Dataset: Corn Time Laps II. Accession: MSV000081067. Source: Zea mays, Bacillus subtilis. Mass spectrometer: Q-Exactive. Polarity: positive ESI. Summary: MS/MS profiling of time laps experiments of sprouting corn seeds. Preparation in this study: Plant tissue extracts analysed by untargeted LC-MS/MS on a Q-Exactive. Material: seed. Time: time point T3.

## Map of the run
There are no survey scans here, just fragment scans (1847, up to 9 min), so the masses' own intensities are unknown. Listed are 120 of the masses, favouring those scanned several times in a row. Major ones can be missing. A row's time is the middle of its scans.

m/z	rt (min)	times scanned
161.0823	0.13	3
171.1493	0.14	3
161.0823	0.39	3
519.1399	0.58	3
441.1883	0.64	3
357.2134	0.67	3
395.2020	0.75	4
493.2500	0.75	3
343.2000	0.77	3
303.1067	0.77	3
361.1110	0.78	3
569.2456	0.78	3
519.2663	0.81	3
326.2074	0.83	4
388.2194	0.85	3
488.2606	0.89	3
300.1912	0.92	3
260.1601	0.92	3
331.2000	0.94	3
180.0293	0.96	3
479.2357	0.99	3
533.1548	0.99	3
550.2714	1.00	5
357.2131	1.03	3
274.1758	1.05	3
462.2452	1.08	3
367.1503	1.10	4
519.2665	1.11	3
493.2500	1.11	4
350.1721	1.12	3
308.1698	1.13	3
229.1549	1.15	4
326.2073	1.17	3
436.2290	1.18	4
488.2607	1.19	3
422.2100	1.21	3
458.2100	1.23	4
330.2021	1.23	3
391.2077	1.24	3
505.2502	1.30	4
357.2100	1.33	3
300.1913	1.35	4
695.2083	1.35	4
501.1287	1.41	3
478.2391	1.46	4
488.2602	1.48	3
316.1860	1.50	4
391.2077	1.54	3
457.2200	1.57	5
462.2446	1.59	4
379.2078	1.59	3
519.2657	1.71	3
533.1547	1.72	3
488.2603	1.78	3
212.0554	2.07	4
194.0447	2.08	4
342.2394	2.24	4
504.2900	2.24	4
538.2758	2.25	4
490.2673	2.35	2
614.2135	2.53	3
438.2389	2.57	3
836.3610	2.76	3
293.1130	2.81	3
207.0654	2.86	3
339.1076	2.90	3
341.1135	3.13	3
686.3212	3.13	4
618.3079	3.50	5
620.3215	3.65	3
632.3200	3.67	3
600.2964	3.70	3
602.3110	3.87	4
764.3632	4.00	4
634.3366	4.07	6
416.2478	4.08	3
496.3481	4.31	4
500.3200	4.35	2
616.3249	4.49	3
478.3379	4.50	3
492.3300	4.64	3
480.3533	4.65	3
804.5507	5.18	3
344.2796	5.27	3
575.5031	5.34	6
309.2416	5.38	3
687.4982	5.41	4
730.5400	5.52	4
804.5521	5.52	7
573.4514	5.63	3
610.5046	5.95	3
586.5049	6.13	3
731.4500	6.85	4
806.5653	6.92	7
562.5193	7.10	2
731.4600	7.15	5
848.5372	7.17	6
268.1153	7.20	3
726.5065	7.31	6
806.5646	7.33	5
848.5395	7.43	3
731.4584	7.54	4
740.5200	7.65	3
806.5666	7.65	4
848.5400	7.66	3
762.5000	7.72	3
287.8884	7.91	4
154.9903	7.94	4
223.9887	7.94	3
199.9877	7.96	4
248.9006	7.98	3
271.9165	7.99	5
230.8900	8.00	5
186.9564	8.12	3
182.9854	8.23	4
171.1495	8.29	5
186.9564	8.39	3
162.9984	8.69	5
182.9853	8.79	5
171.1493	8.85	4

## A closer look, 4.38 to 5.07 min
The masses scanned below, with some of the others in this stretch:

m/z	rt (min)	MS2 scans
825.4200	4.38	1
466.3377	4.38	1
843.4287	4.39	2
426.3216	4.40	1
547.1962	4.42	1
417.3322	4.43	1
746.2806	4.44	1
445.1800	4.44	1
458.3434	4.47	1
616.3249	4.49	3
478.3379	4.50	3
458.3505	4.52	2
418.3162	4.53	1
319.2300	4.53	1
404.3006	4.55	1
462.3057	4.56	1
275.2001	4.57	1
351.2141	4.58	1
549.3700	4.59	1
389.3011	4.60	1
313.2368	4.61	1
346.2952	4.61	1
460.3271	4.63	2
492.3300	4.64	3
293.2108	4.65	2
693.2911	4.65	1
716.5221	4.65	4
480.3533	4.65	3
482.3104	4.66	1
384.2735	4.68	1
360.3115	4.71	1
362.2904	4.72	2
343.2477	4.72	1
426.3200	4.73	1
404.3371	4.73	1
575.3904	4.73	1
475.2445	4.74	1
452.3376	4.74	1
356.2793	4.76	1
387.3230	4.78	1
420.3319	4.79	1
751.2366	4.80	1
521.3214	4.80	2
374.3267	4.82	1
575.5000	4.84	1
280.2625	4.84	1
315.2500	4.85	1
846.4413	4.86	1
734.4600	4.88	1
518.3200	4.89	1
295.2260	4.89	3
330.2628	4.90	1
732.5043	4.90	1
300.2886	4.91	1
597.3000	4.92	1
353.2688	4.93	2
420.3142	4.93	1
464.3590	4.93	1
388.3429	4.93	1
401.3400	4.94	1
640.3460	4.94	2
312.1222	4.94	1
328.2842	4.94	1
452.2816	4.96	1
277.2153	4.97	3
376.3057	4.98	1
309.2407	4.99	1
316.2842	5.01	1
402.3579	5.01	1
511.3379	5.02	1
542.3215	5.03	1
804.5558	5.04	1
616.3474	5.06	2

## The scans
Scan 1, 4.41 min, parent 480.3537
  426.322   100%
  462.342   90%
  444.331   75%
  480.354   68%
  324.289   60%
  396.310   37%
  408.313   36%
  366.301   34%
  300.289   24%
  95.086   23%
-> Likely formula C24H49NO8 ([M+H]+, ion C24H50NO8+). (p = 0.99).
Peaks: 480.354 precursor; 462.342 C24H48NO7+ (H2O lost); 444.331 C24H46NO6+ (2 H2O lost); 426.322 C24H44NO5+ (3 H2O lost); 408.313 C24H42NO4+; 396.310 C23H42NO4+; 366.301 C22H40NO3+; 300.289 C18H38NO2+ (C6H12O6 lost); 95.086 C7H11+

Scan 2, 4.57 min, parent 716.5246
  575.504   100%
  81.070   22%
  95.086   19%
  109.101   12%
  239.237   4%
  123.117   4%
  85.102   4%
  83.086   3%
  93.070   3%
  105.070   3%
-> Fragments are those of a phosphatidylethanolamine. Mass fits PE 34:2, C39H74NO8P, as [M+H]+.
Peaks: 575.504 C37H67O4+ (C2H8NO4P lost); 109.101 C8H13+; 95.086 C7H11+; 81.070 C6H9+

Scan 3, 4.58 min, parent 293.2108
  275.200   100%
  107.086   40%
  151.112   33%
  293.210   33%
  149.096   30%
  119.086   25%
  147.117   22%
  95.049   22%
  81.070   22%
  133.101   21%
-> Composition C18H29O3+; not identified further. (p = 1.00). Likely class: Fatty Acyls.
Peaks: 293.210 precursor; 275.200 C18H27O2+ (H2O lost); 151.112 C10H15O+ (C8H14O2 lost); 149.096 C10H13O+ (C8H16O2 lost); 147.117 C11H15+ (C7H14O3 lost); 133.101 C10H13+ (C8H16O3 lost); 119.086 C9H11+ (C9H18O3 lost); 107.086 C8H11+ (C10H18O3 lost); 95.049 C6H7O+ (C12H22O2 lost); 81.070 C6H9+

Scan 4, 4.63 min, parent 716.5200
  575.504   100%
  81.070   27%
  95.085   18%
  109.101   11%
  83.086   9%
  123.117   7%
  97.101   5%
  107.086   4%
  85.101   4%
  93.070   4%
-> PE 34:2, C39H74NO8P, [M+H]+; phosphatidylethanolamine by its class-specific fragments.
Peaks: 575.504 C37H67O4+ (C2H8NO4P lost); 123.117 C9H15+; 109.101 C8H13+; 107.086 C8H11+; 97.101 C7H13+; 95.085 C7H11+; 83.086 C6H11+; 81.070 C6H9+

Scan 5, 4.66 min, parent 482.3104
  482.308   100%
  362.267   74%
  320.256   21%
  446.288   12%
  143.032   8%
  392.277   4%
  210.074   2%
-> Composition C24H45NNaO7+; not identified further. Another ion of the same compound would help confirm this. (p = 0.91).
Peaks: 482.308 precursor; 392.277 C21H39NNaO4+ (C3H6O3 lost); 362.267 C20H37NNaO3+ (C4H8O4 lost); 320.256 C18H35NNaO2+ (C6H10O5 lost); 143.032 C4H8NaO4+

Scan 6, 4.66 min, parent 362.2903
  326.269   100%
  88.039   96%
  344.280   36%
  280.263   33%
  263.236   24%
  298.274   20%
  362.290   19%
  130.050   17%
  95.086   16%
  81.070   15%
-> Likely formula C19H39NO5 ([M+H]+, ion C19H40NO5+). (p = 1.00).
Peaks: 362.290 precursor; 344.280 C19H38NO4+ (H2O lost); 326.269 C19H36NO3+ (2 H2O lost); 298.274 C18H36NO2+ (CH2O2 + H2O lost); 280.263 C18H34NO+; 263.236 C18H31O+; 130.050 C5H8NO3+; 95.086 C7H11+; 88.039 C3H6NO2+; 81.070 C6H9+

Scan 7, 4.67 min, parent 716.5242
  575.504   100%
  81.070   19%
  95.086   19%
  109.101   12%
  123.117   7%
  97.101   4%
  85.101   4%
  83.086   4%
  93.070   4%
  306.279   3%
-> phosphatidylethanolamine; PE 34:2; C39H74NO8P; [M+H]+. Sum composition; the individual chains are not resolved.
Peaks: 575.504 C37H67O4+ (C2H8NO4P lost); 123.117 C9H15+; 109.101 C8H13+; 97.101 C7H13+; 95.086 C7H11+; 81.070 C6H9+

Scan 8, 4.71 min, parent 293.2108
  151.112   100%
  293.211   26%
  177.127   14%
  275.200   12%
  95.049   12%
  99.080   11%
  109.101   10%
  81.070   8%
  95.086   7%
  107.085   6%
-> Composition C18H29O3+; not identified further. (p = 1.00).
Peaks: 293.211 precursor; 275.200 C18H27O2+ (H2O lost); 177.127 C12H17O+ (C6H12O2 lost); 151.112 C10H15O+ (C8H14O2 lost); 109.101 C8H13+ (C10H16O3 lost); 107.085 C8H11+ (C10H18O3 lost); 99.080 C6H11O+ (C12H18O2 lost); 95.086 C7H11+ (C11H18O3 lost); 95.049 C6H7O+ (C12H22O2 lost); 81.070 C6H9+

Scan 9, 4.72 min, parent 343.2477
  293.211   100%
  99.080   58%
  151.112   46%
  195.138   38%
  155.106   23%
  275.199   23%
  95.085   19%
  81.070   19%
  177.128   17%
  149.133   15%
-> A weak lead: FA 18:2;O3 methyl ester, C19H34O5, [M+H]+. (p = 0.51).
Peaks: 293.211 C18H29O3+; 195.138 C12H19O2+ (C7H16O3 lost); 177.128 C12H17O+; 155.106 C9H15O2+ (C10H20O3 lost); 151.112 C10H15O+ (C9H20O4 lost); 149.133 C11H17+ (C8H18O5 lost); 99.080 C6H11O+; 95.085 C7H11+; 81.070 C6H9+

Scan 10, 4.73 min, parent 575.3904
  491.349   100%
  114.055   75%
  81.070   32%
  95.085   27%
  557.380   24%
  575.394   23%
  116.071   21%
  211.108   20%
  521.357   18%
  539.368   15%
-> Best ion formula, uncertain: C29H55N2O9+. (p = 0.61).
Peaks: 575.394 precursor; 557.380 C29H53N2O8+ (H2O lost); 539.368 C29H51N2O7+ (2 H2O lost); 521.357 C29H49N2O6+ (3 H2O lost); 491.349 C28H47N2O5+; 211.108 C10H15N2O3+; 116.071 C5H10NO2+; 114.055 C5H8NO2+; 95.085 C7H11+; 81.070 C6H9+

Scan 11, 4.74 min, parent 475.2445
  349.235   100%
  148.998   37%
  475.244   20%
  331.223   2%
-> Best ion formula, uncertain: C21H41NaO8P+. (p = 0.52).
Peaks: 475.244 precursor; 349.235 C19H34NaO4+ (C2H7O4P lost); 148.998 C2H7NaO4P+

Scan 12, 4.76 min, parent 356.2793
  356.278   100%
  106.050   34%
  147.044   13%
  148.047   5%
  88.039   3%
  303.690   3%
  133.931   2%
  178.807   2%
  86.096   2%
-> A weak lead: FA 17:1 amide of serine, C20H37NO4, [M+H]+. (p = 0.65).
Peaks: 356.278 precursor; 147.044 C9H7O2+; 106.050 C3H8NO3+; 88.039 C3H6NO2+; 86.096 C5H12N+

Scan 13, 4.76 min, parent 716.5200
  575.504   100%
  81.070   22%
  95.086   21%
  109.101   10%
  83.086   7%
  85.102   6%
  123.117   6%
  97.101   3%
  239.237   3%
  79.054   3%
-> Level 3: PE 34:2 | C39H74NO8P | [M+H]+.
Peaks: 575.504 C37H67O4+ (C2H8NO4P lost); 123.117 C9H15+; 109.101 C8H13+; 95.086 C7H11+; 85.102 C6H13+; 83.086 C6H11+; 81.070 C6H9+

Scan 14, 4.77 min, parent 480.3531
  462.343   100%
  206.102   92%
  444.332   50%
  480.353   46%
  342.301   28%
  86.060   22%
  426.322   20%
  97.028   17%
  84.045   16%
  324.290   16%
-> Composition C24H50NO8+; not identified further. (p = 0.98).
Peaks: 480.353 precursor; 462.343 C24H48NO7+ (H2O lost); 444.332 C24H46NO6+ (2 H2O lost); 426.322 C24H44NO5+ (3 H2O lost); 342.301 C20H40NO3+ (C4H10O5 lost); 206.102 C8H16NO5+; 97.028 C5H5O2+; 86.060 C4H8NO+; 84.045 C4H6NO+

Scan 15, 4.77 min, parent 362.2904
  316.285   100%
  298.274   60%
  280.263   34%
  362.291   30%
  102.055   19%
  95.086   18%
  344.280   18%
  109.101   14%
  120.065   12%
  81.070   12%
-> Likely formula C19H39NO5 ([M+H]+, ion C19H40NO5+). (p = 0.99).
Peaks: 362.291 precursor; 344.280 C19H38NO4+ (H2O lost); 316.285 C18H38NO3+ (CH2O2 lost); 298.274 C18H36NO2+ (CH2O2 + H2O lost); 280.263 C18H34NO+; 120.065 C4H10NO3+; 109.101 C8H13+; 102.055 C4H8NO2+; 95.086 C7H11+; 81.070 C6H9+

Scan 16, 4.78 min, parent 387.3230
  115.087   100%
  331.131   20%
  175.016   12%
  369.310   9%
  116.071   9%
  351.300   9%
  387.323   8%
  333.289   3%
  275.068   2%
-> Tentatively 3-hydroxyhexadecanoyl ornithine, CCCCCCCCCCCCCC(O)CC(=O)NC(CCCN)C(=O)O or a related isomer (C21H42N2O4, [M+H]+). (p = 0.54). Likely class: Carboxylic acids and derivatives.
Peaks: 387.323 precursor; 369.310 C21H41N2O3+ (H2O lost); 351.300 C21H39N2O2+ (2 H2O lost); 116.071 C5H10NO2+; 115.087 C5H11N2O+

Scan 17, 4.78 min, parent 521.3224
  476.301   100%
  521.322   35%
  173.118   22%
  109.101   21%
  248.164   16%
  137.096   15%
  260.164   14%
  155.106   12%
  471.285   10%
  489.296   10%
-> Likely formula C28H44N2O7 ([M+H]+, ion C28H45N2O7+). (p = 0.90).
Peaks: 521.322 precursor; 489.296 C27H41N2O6+ (CH4O lost); 476.301 C27H42NO6+ (CH3NO lost); 471.285 C27H39N2O5+; 260.164 C16H22NO2+; 248.164 C15H22NO2+; 173.118 C9H17O3+; 155.106 C9H15O2+; 137.096 C9H13O+; 109.101 C8H13+

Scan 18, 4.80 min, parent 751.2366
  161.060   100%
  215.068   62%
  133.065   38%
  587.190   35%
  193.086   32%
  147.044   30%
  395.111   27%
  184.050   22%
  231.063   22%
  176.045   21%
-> Likely formula C40H40O13 ([M+Na]+, ion C40H40NaO13+). (p = 0.93).
Peaks: 231.063 C11H12NaO4+; 215.068 C11H12NaO3+; 193.086 C11H13O3+; 184.050 C10H9NaO2+•; 176.045 C8H9NaO3+•; 161.060 C10H9O2+; 147.044 C9H7O2+; 133.065 C9H9O+

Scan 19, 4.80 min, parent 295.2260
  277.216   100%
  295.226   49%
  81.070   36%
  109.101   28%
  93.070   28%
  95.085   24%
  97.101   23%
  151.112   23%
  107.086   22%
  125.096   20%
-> Composition C18H31O3+; not identified further. (p = 1.00).
Peaks: 295.226 precursor; 277.216 C18H29O2+ (H2O lost); 151.112 C10H15O+ (C8H16O2 lost); 125.096 C8H13O+ (C10H18O2 lost); 109.101 C8H13+ (C10H18O3 lost); 107.086 C8H11+ (C10H20O3 lost); 97.101 C7H13+ (C11H18O3 lost); 95.085 C7H11+; 93.070 C7H9+; 81.070 C6H9+

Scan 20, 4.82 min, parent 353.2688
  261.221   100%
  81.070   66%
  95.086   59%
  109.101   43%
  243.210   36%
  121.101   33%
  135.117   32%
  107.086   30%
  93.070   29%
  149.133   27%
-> Composition C21H37O4+; not identified further. (p = 1.00). Likely class: Fatty Acyls.
Peaks: 261.221 C18H29O+ (C3H8O3 lost); 243.210 C18H27+; 149.133 C11H17+; 135.117 C10H15+; 121.101 C9H13+; 109.101 C8H13+; 107.086 C8H11+; 95.086 C7H11+; 93.070 C7H9+; 81.070 C6H9+

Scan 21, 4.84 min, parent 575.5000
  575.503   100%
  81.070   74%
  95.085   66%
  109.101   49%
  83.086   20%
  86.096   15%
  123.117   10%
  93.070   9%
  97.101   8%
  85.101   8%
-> Small ions: 123.117 C9H15+, 109.101 C8H13+, 97.101 C7H13+, 95.085 C7H11+, 93.070 C7H9+, 86.096 C5H12N+, 85.101 C6H13+, 83.086 C6H11+, 81.070 C6H9+. Candidate ion formulas, none certain: C32H67N2O6+ 0.22. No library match.

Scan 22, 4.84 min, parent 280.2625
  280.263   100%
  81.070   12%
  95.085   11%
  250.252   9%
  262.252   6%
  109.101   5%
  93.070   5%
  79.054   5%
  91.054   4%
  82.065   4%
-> Composition C18H34NO+; not identified further. (p = 0.98).
Peaks: 280.263 precursor; 262.252 C18H32N+ (H2O lost); 250.252 C17H32N+ (CH2O lost); 109.101 C8H13+ (C10H21NO lost); 95.085 C7H11+ (C11H23NO lost); 93.070 C7H9+ (C11H25NO lost); 91.054 C7H7+; 82.065 C5H8N+ (C13H26O lost); 81.070 C6H9+ (C12H25NO lost); 79.054 C6H7+

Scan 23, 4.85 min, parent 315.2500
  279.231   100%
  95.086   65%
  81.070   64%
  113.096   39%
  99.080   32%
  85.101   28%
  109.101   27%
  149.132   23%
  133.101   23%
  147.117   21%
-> Small ions: 109.101 C8H13+, 95.086 C7H11+, 85.101 C6H13+, 81.070 C6H9+. No formula scored well. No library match.

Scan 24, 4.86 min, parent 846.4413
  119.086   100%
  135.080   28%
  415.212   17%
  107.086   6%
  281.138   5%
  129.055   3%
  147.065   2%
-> Small ions: 119.086 C9H11+, 107.086 C8H11+. No formula scored well. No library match.

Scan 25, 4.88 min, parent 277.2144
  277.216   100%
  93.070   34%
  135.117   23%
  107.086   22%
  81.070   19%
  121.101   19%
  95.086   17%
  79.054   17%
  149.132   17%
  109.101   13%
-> Composition C18H29O2+; not identified further. (p = 1.00).
Peaks: 277.216 precursor; 149.132 C11H17+ (C7H12O2 lost); 135.117 C10H15+ (C8H14O2 lost); 121.101 C9H13+ (C9H16O2 lost); 109.101 C8H13+ (C10H16O2 lost); 107.086 C8H11+ (C10H18O2 lost); 95.086 C7H11+ (C11H18O2 lost); 93.070 C7H9+ (C11H20O2 lost); 81.070 C6H9+ (C12H20O2 lost); 79.054 C6H7+ (C12H22O2 lost)

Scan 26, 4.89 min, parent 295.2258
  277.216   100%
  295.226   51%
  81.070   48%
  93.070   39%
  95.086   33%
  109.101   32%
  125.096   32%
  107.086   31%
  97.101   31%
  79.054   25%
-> Composition C18H31O3+; not identified further. (p = 1.00).
Peaks: 295.226 precursor; 277.216 C18H29O2+ (H2O lost); 125.096 C8H13O+ (C10H18O2 lost); 109.101 C8H13+ (C10H18O3 lost); 107.086 C8H11+ (C10H20O3 lost); 97.101 C7H13+ (C11H18O3 lost); 95.086 C7H11+; 93.070 C7H9+; 81.070 C6H9+; 79.054 C6H7+

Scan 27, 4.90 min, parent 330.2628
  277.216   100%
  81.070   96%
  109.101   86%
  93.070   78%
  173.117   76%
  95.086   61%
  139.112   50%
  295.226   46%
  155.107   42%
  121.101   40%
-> Likely formula C18H32O4 ([M+NH4]+, ion C18H36NO4+). (p = 0.96).
Peaks: 295.226 C18H31O3+ (H2O + NH3 lost); 277.216 C18H29O2+ (2 H2O + NH3 lost); 173.117 C9H17O3+ (C9H19NO lost); 155.107 C9H15O2+ (C9H21NO2 lost); 139.112 C9H15O+ (C9H21NO3 lost); 121.101 C9H13+; 109.101 C8H13+; 95.086 C7H11+; 93.070 C7H9+; 81.070 C6H9+

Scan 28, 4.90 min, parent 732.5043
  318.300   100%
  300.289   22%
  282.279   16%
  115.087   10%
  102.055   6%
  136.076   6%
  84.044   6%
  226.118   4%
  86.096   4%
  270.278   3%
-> Small ions: 115.087 C5H11N2O+, 102.055 C4H8NO2+, 84.044 C4H6NO+. No formula scored well. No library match.

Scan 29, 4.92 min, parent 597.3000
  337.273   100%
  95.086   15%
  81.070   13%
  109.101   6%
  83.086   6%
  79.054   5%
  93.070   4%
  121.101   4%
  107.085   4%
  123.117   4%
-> A weak lead: LPI 18:2, C27H49O12P, [M+H]+. (p = 0.66).
Peaks: 337.273 C21H37O3+; 121.101 C9H13+; 109.101 C8H13+; 107.085 C8H11+; 95.086 C7H11+; 93.070 C7H9+; 83.086 C6H11+; 81.070 C6H9+; 79.054 C6H7+

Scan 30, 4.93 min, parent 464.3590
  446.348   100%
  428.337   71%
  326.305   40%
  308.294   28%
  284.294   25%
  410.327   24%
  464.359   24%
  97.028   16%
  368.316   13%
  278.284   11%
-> Likely formula C24H49NO7 ([M+H]+, ion C24H50NO7+). (p = 0.99).
Peaks: 464.359 precursor; 446.348 C24H48NO6+ (H2O lost); 428.337 C24H46NO5+ (2 H2O lost); 410.327 C24H44NO4+ (3 H2O lost); 368.316 C22H42NO3+; 326.305 C20H40NO2+ (C4H10O5 lost); 284.294 C18H38NO+ (C6H12O6 lost); 97.028 C5H5O2+

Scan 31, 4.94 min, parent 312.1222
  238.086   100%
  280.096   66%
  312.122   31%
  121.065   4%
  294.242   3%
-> Best ion formula, uncertain: C18H18NO4+. This spectrum alone may not be enough to confirm it. (p = 0.65).
Peaks: 312.122 precursor; 280.096 C17H14NO3+ (CH4O lost); 238.086 C15H12NO2+ (C3H6O2 lost); 121.065 C8H9O+ (C10H9NO3 lost)

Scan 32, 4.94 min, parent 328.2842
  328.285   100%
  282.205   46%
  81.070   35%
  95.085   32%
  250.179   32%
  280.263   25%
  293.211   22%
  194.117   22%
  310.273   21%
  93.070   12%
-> Composition C19H38NO3+; not identified further. (p = 0.99).
Peaks: 328.285 precursor; 310.273 C19H36NO2+ (H2O lost); 280.263 C18H34NO+ (CH4O2 lost); 95.085 C7H11+; 93.070 C7H9+; 81.070 C6H9+

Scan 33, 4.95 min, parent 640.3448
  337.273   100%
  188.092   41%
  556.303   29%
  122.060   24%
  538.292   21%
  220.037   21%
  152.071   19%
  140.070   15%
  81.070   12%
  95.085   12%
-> Likely formula C29H54NO12P ([M+H]+, ion C29H55NO12P+). (p = 0.93).
Possible structures for C29H54NO12P [M+H]+ (probability): CCCCCC=CCC=CCCCCCCCC(=O)OCC(O)COP(=O)(O)OCCNCC1(O)OCC(O)C(O)C1O: 0.39; CCCCCC=CCC=CCCCCCCCC(=O)OC(CO)COP(=O)(O)OCCNCC1(O)OCC(O)C(O)C1O: 0.27; Hexosyl LPE 18:2, CCCCCC=CCC=CCCCCCCCC(=O)OC(CO)COP(=O)(O)OCCNC1OC(CO)C(O)C(O)C1O: 0.06; none of these: 0.28
Peaks: 556.303 C28H47NO8P+; 538.292 C28H45NO7P+; 337.273 C21H37O3+; 220.037 C7H11NO5P+; 188.092 C8H14NO4+; 152.071 C8H10NO2+; 140.070 C7H10NO2+; 122.060 C7H8NO+; 95.085 C7H11+; 81.070 C6H9+

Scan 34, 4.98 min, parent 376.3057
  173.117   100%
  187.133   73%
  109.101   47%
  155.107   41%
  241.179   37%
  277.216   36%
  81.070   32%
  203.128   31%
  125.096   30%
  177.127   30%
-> Likely formula C20H38O5 ([M+NH4]+, ion C20H42NO5+). (p = 0.96). Likely class: Fatty Acyls.
Peaks: 277.216 C18H29O2+; 203.128 C10H19O4+ (C10H23NO lost); 187.133 C10H19O3+ (C10H23NO2 lost); 177.127 C12H17O+; 173.117 C9H17O3+; 155.107 C9H15O2+; 125.096 C8H13O+; 109.101 C8H13+; 81.070 C6H9+

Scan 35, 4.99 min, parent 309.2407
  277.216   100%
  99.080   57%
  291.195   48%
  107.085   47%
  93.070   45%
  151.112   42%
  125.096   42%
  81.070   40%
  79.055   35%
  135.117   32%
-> Composition C19H33O3+; not identified further. (p = 1.00). Likely class: Fatty Acyls.
Peaks: 277.216 C18H29O2+ (CH4O lost); 151.112 C10H15O+ (C9H18O2 lost); 135.117 C10H15+ (C9H18O3 lost); 125.096 C8H13O+ (C11H20O2 lost); 107.085 C8H11+; 99.080 C6H11O+; 93.070 C7H9+; 81.070 C6H9+; 79.055 C6H7+

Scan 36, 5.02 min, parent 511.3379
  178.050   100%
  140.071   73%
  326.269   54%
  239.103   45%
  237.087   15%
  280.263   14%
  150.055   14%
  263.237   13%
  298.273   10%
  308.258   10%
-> No formula scored well. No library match.

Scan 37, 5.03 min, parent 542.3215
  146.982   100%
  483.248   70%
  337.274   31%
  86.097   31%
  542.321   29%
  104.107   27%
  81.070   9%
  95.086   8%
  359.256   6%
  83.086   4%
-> Likely formula C26H50NO7P ([M+Na]+, ion C26H50NNaO7P+). (p = 0.98). Likely class: Glycerophospholipids.
Peaks: 542.321 precursor; 483.248 C23H41NaO7P+ (C3H9N lost); 359.256 C21H36NaO3+ (C5H14NO4P lost); 337.274 C21H37O3+; 146.982 C2H5NaO4P+; 104.107 C5H14NO+; 95.086 C7H11+; 86.097 C5H12N+; 81.070 C6H9+

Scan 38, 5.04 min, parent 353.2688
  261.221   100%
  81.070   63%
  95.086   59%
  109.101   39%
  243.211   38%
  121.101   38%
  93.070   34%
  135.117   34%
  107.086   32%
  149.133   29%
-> Composition C21H37O4+; not identified further. (p = 1.00). Likely class: Fatty Acyls.
Peaks: 261.221 C18H29O+ (C3H8O3 lost); 243.211 C18H27+; 149.133 C11H17+; 135.117 C10H15+; 121.101 C9H13+; 109.101 C8H13+; 107.086 C8H11+; 95.086 C7H11+; 93.070 C7H9+; 81.070 C6H9+

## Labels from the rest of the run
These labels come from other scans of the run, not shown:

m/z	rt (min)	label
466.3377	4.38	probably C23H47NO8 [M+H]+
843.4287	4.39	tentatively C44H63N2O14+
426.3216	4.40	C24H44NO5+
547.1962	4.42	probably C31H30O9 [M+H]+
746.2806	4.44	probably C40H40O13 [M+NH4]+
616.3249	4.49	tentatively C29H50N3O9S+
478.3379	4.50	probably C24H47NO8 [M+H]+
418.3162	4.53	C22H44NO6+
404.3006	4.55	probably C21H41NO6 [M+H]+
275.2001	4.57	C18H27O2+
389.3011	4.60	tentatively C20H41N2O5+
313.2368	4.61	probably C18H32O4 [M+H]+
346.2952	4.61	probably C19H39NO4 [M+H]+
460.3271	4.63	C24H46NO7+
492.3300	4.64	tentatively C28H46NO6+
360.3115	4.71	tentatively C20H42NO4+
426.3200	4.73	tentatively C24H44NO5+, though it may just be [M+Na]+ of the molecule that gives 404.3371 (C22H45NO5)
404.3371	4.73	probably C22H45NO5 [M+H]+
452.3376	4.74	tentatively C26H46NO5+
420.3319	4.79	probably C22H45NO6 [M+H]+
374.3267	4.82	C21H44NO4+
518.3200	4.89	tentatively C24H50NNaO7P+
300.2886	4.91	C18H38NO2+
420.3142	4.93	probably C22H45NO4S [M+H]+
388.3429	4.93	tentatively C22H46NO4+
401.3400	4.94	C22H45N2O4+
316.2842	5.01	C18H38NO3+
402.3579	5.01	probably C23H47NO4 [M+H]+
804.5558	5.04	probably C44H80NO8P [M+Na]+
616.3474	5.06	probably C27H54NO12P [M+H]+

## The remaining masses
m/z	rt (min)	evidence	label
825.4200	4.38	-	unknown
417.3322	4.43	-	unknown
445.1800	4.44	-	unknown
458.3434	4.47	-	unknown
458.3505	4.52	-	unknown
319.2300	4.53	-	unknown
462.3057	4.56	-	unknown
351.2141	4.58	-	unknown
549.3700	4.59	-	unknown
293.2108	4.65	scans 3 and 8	C18H29O3+
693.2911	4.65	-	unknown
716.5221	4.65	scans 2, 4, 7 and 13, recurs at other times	PE 34:2, C39H74NO8P [M+H]+ (perhaps background, or a peak's tail)
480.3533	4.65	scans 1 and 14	probably C24H49NO8 [M+H]+
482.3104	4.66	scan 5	probably C24H45NNaO7+
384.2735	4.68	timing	probably [M+Na]+ of the molecule that gives 362.2904 (C19H39NO5)
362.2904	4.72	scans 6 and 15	probably C19H39NO5 [M+H]+
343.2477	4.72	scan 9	tentatively FA 18:2;O3 methyl ester, C19H34O5 [M+H]+
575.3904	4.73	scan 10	tentatively C29H55N2O9+
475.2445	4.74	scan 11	tentatively C21H41NaO8P+
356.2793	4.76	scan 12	tentatively FA 17:1 amide of serine, C20H37NO4 [M+H]+
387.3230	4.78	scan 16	tentatively 3-hydroxyhexadecanoyl ornithine or an isomer, C21H42N2O4 [M+H]+
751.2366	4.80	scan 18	probably C40H40O13 [M+Na]+
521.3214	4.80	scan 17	probably C28H44N2O7 [M+H]+
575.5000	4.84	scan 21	unknown
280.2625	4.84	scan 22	C18H34NO+
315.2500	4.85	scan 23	unknown
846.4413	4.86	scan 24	unknown
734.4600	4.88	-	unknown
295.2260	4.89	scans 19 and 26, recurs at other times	C18H31O3+ (perhaps background, or a peak's tail)
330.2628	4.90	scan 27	probably C18H32O4 [M+NH4]+
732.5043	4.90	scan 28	unknown
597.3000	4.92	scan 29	tentatively LPI 18:2, C27H49O12P [M+H]+
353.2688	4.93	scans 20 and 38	C21H37O4+
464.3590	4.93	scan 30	probably C24H49NO7 [M+H]+
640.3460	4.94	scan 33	probably C29H54NO12P [M+H]+
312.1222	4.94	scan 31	tentatively C18H18NO4+
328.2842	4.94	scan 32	C19H38NO3+
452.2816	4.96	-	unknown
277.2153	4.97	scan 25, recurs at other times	C18H29O2+ (perhaps background, or a peak's tail)
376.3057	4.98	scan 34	probably C20H38O5 [M+NH4]+
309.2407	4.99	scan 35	C19H33O3+
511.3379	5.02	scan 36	unknown
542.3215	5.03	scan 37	probably C26H50NO7P [M+Na]+

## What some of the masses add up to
- At 4.72 min, 2 masses probably come from one molecule, C19H39NO5: 362.2904 [M+H]+ and 384.2735 [M+Na]+.